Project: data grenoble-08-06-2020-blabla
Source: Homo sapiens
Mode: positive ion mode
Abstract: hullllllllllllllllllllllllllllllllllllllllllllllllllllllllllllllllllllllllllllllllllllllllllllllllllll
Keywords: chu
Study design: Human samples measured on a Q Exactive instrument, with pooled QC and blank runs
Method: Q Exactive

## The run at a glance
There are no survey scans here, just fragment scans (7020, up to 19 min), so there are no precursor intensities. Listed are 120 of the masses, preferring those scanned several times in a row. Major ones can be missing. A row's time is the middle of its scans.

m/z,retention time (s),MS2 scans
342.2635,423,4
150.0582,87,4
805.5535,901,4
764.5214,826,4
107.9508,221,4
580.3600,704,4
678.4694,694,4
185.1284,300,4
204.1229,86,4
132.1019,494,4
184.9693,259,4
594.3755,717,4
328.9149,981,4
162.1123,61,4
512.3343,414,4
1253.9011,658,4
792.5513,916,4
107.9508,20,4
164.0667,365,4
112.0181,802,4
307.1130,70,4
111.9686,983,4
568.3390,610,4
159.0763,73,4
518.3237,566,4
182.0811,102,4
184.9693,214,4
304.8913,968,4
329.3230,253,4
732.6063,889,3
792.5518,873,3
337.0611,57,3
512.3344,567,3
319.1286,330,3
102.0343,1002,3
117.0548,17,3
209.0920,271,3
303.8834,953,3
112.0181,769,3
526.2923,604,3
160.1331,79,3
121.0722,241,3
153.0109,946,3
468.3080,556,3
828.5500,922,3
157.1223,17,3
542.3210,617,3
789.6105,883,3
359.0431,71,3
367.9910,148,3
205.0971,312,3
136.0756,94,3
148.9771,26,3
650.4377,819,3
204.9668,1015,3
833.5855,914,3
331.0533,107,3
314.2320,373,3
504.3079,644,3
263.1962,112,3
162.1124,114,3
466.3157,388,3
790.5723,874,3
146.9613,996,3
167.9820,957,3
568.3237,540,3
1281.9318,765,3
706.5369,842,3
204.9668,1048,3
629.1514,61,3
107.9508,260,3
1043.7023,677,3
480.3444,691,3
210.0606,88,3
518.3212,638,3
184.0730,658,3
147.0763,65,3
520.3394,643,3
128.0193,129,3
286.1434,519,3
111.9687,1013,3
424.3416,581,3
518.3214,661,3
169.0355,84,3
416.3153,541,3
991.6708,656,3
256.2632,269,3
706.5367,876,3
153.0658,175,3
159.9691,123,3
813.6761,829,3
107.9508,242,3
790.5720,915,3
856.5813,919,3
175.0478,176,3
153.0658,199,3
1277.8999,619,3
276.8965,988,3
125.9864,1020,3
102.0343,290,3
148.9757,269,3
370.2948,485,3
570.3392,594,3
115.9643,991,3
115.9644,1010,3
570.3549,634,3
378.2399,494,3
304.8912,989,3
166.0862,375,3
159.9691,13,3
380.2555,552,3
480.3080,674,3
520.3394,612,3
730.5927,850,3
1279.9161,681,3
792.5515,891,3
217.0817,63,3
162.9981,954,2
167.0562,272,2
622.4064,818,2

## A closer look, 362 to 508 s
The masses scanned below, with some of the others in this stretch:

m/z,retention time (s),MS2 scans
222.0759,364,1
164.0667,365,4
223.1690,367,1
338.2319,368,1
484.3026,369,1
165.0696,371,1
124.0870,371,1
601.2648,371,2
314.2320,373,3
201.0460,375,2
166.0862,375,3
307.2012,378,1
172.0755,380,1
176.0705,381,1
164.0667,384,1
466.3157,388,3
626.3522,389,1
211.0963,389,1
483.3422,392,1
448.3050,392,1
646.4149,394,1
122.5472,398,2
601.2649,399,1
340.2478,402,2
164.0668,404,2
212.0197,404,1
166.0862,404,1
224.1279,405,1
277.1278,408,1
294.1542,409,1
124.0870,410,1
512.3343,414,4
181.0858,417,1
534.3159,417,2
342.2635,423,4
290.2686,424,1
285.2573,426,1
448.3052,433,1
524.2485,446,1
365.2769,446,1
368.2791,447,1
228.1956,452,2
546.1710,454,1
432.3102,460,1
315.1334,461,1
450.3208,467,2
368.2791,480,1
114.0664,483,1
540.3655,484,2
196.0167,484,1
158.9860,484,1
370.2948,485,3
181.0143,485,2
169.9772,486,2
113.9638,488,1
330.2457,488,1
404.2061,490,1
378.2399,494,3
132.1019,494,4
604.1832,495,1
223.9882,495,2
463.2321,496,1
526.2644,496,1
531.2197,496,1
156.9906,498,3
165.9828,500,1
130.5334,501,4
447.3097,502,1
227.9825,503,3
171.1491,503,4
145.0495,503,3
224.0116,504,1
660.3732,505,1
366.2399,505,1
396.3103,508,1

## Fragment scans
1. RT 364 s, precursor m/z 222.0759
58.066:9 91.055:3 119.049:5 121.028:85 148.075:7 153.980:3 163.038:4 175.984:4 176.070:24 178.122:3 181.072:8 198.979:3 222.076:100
Ion formula probably C11H12NO4+. This spectrum alone may not be enough to confirm it.
Candidates for C11H11NO4 [M+H]+, with the chance of each:
Vulnibactin 2, CC1OC(c2ccccc2O)=NC1C(=O)O: 0.28
CC1(C(=O)O)COC(c2ccccc2O)=N1: 0.17
other: 0.55
Annotated peaks:
58.066 C3H8N+
119.049 C8H7O+
121.028 C7H5O2+
148.075 C9H10NO+ (loss of C2H2O3)
176.070 C10H10NO2+ (loss of CH2O2)
222.076 C11H12NO4+ (precursor)

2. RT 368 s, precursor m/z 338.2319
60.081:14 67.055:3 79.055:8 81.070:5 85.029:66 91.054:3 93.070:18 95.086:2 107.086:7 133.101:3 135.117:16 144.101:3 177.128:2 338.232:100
Ion formula C19H32NO4+; adduct and structure open.
Annotated peaks:
60.081 C3H10N+
67.055 C5H7+
79.055 C6H7+
81.070 C6H9+
85.029 C4H5O2+
91.054 C7H7+
93.070 C7H9+
107.086 C8H11+
135.117 C10H15+
338.232 C19H32NO4+ (precursor)

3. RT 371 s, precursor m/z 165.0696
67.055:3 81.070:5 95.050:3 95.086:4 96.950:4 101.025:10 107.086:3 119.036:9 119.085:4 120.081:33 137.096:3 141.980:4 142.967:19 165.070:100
No annotation.

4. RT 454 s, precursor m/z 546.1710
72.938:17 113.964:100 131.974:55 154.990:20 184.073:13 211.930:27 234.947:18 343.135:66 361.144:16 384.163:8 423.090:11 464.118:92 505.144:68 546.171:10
Formula candidates: C21H34NNaO12P+, score 0.10.

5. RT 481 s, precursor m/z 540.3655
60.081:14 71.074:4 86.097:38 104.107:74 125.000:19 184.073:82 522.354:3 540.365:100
Likely formula C26H54NO8P ([M+H]+, ion C26H55NO8P+).
Annotated peaks:
60.081 C3H10N+
86.097 C5H12N+
104.107 C5H14NO+
125.000 C2H6O4P+
184.073 C5H15NO4P+
540.365 C26H55NO8P+ (precursor)

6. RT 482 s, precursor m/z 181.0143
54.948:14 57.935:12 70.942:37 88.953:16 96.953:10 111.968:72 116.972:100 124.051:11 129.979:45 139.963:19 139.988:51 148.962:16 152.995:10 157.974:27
Likely inorganic or metal-containing ion.

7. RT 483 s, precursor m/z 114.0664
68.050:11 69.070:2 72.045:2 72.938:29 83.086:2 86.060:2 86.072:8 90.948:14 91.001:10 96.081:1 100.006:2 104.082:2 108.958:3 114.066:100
Ion formula C4H8N3O+; adduct and structure open. A better scan would help confirm this.

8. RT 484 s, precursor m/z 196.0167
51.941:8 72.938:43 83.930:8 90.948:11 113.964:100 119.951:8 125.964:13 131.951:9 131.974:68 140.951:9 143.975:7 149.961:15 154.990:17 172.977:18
Likely inorganic or metal-containing ion.

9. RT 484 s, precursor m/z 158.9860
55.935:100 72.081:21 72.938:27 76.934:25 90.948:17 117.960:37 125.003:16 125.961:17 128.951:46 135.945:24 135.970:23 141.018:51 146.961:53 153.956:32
Likely inorganic or metal-containing ion.

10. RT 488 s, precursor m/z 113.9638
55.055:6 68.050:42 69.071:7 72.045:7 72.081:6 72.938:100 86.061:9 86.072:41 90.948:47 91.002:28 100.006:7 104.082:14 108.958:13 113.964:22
Probably not a sample metabolite as such: iron adduct ion, FeC2H4NO+.

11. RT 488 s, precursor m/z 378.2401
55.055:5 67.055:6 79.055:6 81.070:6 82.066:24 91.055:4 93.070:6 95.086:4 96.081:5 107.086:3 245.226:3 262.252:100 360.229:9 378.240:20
Ion formula C18H37NO5P+; adduct and structure open.

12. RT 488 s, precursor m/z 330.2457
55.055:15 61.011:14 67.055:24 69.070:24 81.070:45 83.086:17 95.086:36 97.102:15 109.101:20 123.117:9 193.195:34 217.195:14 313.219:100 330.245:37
Ion formula probably C18H36NO2S+. A better scan would help confirm this.
Annotated peaks:
55.055 C4H7+
61.011 C2H5S+
67.055 C5H7+
69.070 C5H9+
81.070 C6H9+
83.086 C6H11+
95.086 C7H11+
97.102 C7H13+
109.101 C8H13+
123.117 C9H15+
193.195 C14H25+
217.195 C16H25+
330.245 C18H36NO2S+ (precursor)

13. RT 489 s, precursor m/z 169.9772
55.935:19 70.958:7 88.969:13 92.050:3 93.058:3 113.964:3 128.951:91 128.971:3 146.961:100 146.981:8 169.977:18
Likely inorganic or metal-containing ion.

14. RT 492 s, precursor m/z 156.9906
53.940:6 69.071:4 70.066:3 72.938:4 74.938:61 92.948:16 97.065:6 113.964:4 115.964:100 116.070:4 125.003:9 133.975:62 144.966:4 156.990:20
Likely inorganic or metal-containing ion.

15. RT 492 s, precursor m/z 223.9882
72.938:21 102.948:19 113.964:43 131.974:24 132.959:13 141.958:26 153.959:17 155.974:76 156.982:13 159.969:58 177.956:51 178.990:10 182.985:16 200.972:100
Likely inorganic or metal-containing ion.

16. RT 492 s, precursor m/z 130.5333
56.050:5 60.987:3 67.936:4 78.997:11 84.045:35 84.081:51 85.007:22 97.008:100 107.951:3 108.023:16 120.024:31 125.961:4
Not annotated.

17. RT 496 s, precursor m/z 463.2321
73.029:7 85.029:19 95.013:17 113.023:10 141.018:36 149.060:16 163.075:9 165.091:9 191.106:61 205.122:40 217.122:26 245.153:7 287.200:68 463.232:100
Ion formula C25H35O8+; adduct and structure open.
Annotated peaks:
73.029 C3H5O2+
85.029 C4H5O2+
95.013 C5H3O2+
113.023 C5H5O3+
141.018 C6H5O4+
149.060 C9H9O2+
163.075 C10H11O2+
165.091 C10H13O2+
191.106 C12H15O2+
205.122 C13H17O2+
217.122 C14H17O2+
463.232 C25H35O8+ (precursor)

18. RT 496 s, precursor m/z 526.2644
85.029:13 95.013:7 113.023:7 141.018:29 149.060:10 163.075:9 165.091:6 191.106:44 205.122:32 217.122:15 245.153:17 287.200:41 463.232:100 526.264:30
Likely formula C26H36O10 ([M+NH4]+, ion C26H40NO10+). Class: Prenol lipids.
Annotated peaks:
85.029 C4H5O2+
95.013 C5H3O2+
113.023 C5H5O3+
141.018 C6H5O4+
149.060 C9H9O2+
163.075 C10H11O2+
165.091 C10H13O2+
191.106 C12H15O2+
205.122 C13H17O2+
217.122 C14H17O2+
245.153 C16H21O2+
526.264 C26H40NO10+ (precursor)

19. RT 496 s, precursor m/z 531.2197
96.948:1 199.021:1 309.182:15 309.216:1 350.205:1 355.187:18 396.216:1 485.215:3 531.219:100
Comes out with scan 18, and together they fit one molecule, C26H36O10, as [M+NH4]+ there and [M+Na]+ here. The ion is then C26H36NaO10+.

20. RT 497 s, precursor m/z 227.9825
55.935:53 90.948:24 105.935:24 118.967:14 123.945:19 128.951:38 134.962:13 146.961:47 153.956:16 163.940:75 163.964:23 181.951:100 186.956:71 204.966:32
Likely inorganic or metal-containing ion.

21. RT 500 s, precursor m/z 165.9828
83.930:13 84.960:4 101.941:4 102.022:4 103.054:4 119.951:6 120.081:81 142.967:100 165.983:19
Probably not a sample metabolite as such: chromium adduct ion, CrC4H6N2O2+.

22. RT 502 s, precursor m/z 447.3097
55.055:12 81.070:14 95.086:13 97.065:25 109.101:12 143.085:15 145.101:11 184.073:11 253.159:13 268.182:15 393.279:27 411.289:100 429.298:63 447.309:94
Precursor loses 3 H2O to 393.279. Fragments with one fitting formula: 109.101 C8H13+, 97.065 C6H9O+, 95.086 C7H11+, 81.070 C6H9+.

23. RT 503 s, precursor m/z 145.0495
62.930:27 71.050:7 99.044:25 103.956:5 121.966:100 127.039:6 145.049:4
Ion formula C6H9O4+; adduct and structure open. Some main peaks are unassigned, so the spectrum may be mixed.

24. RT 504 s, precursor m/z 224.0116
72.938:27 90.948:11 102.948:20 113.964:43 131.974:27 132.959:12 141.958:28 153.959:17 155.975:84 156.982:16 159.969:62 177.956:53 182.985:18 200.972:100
Likely inorganic or metal-containing ion.

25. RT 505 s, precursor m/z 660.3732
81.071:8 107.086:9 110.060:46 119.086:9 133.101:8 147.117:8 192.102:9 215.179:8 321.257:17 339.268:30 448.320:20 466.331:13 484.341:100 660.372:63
Likely formula C36H53NO10 ([M+H]+, ion C36H54NO10+).
Candidates for C36H53NO10 [M+H]+, with the chance of each:
CC(CCC(=O)Nc1ccc(OC2OC(C(=O)O)C(O)C(O)C2O)cc1)C1CCC2C3CCC4CC(O)CCC4(C)C3CC(O)C12C (in silico): 0.11
CC(CCC(=O)Nc1ccccc1O)C1CCC2C3CCC4CC(OC5OC(C(=O)O)C(O)C(O)C5O)CCC4(C)C3CC(O)C12C (in silico): 0.04
other: 0.85
Annotated peaks:
81.071 C6H9+
107.086 C8H11+
110.060 C6H8NO+
119.086 C9H11+
133.101 C10H13+
147.117 C11H15+
192.102 C11H14NO2+
215.179 C16H23+
448.320 C27H44O5+•
466.331 C27H46O6+•
484.341 C27H48O7+•
660.372 C36H54NO10+ (precursor)

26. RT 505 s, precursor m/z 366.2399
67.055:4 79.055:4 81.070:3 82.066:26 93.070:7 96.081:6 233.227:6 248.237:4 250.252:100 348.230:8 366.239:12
Likely formula C17H36NO5P ([M+H]+, ion C17H37NO5P+).

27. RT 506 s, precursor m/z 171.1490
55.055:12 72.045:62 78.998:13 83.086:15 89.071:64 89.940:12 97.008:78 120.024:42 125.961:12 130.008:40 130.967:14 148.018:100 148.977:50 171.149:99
Likely formula C9H18N2O ([M+H]+, ion C9H19N2O+). Some main peaks are unassigned, so the spectrum may be mixed.

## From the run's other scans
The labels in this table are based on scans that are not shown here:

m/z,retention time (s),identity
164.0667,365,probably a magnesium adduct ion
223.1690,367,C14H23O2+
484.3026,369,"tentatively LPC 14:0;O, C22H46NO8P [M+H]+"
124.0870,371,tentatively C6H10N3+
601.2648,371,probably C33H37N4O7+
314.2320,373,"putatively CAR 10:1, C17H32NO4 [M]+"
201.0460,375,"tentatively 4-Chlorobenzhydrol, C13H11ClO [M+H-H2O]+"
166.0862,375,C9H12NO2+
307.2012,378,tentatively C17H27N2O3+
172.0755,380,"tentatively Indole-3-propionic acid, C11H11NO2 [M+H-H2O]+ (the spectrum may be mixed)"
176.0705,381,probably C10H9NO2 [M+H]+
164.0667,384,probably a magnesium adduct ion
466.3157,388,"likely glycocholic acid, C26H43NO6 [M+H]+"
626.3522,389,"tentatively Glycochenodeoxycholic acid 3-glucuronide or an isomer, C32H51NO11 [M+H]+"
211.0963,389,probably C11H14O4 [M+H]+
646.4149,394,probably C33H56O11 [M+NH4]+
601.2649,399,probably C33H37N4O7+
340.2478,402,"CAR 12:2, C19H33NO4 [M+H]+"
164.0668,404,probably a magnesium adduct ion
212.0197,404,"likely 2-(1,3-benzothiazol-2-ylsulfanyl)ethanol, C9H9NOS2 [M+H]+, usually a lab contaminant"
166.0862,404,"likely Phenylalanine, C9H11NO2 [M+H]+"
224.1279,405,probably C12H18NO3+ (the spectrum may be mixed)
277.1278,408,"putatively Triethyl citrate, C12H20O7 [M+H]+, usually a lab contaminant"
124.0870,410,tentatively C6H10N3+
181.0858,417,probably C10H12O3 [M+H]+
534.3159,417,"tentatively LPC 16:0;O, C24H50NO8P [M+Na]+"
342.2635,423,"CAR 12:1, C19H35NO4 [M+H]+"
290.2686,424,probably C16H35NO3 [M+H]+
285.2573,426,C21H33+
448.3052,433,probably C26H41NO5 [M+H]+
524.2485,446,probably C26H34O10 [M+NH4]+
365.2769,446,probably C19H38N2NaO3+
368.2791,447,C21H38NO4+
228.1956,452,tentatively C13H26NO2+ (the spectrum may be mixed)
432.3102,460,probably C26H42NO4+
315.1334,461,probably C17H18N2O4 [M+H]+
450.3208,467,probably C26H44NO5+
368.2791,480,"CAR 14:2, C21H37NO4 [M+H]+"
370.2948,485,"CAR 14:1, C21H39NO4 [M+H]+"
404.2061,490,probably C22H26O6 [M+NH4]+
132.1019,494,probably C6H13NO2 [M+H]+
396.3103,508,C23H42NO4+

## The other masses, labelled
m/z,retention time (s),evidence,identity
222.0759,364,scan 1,tentatively C11H12NO4+
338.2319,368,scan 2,C19H32NO4+
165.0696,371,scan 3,not assigned
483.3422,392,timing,probably [M+NH4]+ of the molecule that gives 466.3157 (likely glycocholic acid)
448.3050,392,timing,probably [M+H-H2O]+ of the molecule that gives 466.3157 (likely glycocholic acid)
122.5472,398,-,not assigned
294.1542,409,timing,"probably [M+NH4]+ of the molecule that gives 277.1278 (putatively Triethyl citrate), usually a lab contaminant"
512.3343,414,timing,probably [M+H]+ of the molecule that gives 534.3159 (tentatively LPC 16:0;O)
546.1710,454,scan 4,not assigned
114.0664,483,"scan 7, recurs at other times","probably C4H8N3O+ (perhaps background, or a peak's tail)"
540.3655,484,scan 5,probably C26H54NO8P [M+H]+
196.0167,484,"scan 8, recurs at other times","probably an inorganic or metal-containing ion (perhaps background, or a peak's tail)"
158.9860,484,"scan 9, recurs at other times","probably an inorganic or metal-containing ion (perhaps background, or a peak's tail)"
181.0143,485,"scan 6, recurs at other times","probably an inorganic or metal-containing ion (perhaps background, or a peak's tail)"
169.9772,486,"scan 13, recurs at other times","probably an inorganic or metal-containing ion (perhaps background, or a peak's tail)"
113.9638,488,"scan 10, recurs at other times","probably an iron adduct ion (perhaps background, or a peak's tail)"
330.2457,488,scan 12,tentatively C18H36NO2S+
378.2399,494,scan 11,probably C18H37NO5P+
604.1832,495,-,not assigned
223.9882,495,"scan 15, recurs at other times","probably an inorganic or metal-containing ion (perhaps background, or a peak's tail)"
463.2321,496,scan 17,C25H35O8+
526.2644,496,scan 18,probably C26H36O10 [M+NH4]+
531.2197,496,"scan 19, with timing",probably [M+Na]+ of the molecule that gives 526.2644 (C26H36O10)
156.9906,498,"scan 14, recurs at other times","probably an inorganic or metal-containing ion (perhaps background, or a peak's tail)"
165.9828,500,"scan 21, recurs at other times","probably a chromium adduct ion (perhaps background, or a peak's tail)"
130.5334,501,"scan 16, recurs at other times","not assigned (perhaps background, or a peak's tail)"
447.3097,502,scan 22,not assigned
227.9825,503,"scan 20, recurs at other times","probably an inorganic or metal-containing ion (perhaps background, or a peak's tail)"
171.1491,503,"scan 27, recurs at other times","probably C9H18N2O [M+H]+ (the spectrum may be mixed) (perhaps background, or a peak's tail)"
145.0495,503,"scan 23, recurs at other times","probably C6H9O4+ (the spectrum may be mixed) (perhaps background, or a peak's tail)"
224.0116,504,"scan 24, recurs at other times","probably an inorganic or metal-containing ion (perhaps background, or a peak's tail)"
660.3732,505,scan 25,probably C36H53NO10 [M+H]+
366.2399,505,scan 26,probably C17H36NO5P [M+H]+

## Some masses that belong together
- At 388 s, 3 masses probably come from one molecule, likely glycocholic acid (C26H43NO6): 466.3157 [M+H]+, 483.3422 [M+NH4]+ and 448.3050 [M+H-H2O]+.
- At 408 s, 2 masses probably come from one molecule, putatively Triethyl citrate (C12H20O7), usually a lab contaminant: 277.1278 [M+H]+ and 294.1542 [M+NH4]+.
- At 417 s, 2 masses probably come from one molecule, tentatively LPC 16:0;O (C24H50NO8P): 534.3159 [M+Na]+ and 512.3343 [M+H]+.
- At 496 s, 2 masses probably come from one molecule, C26H36O10: 526.2644 [M+NH4]+ and 531.2197 [M+Na]+.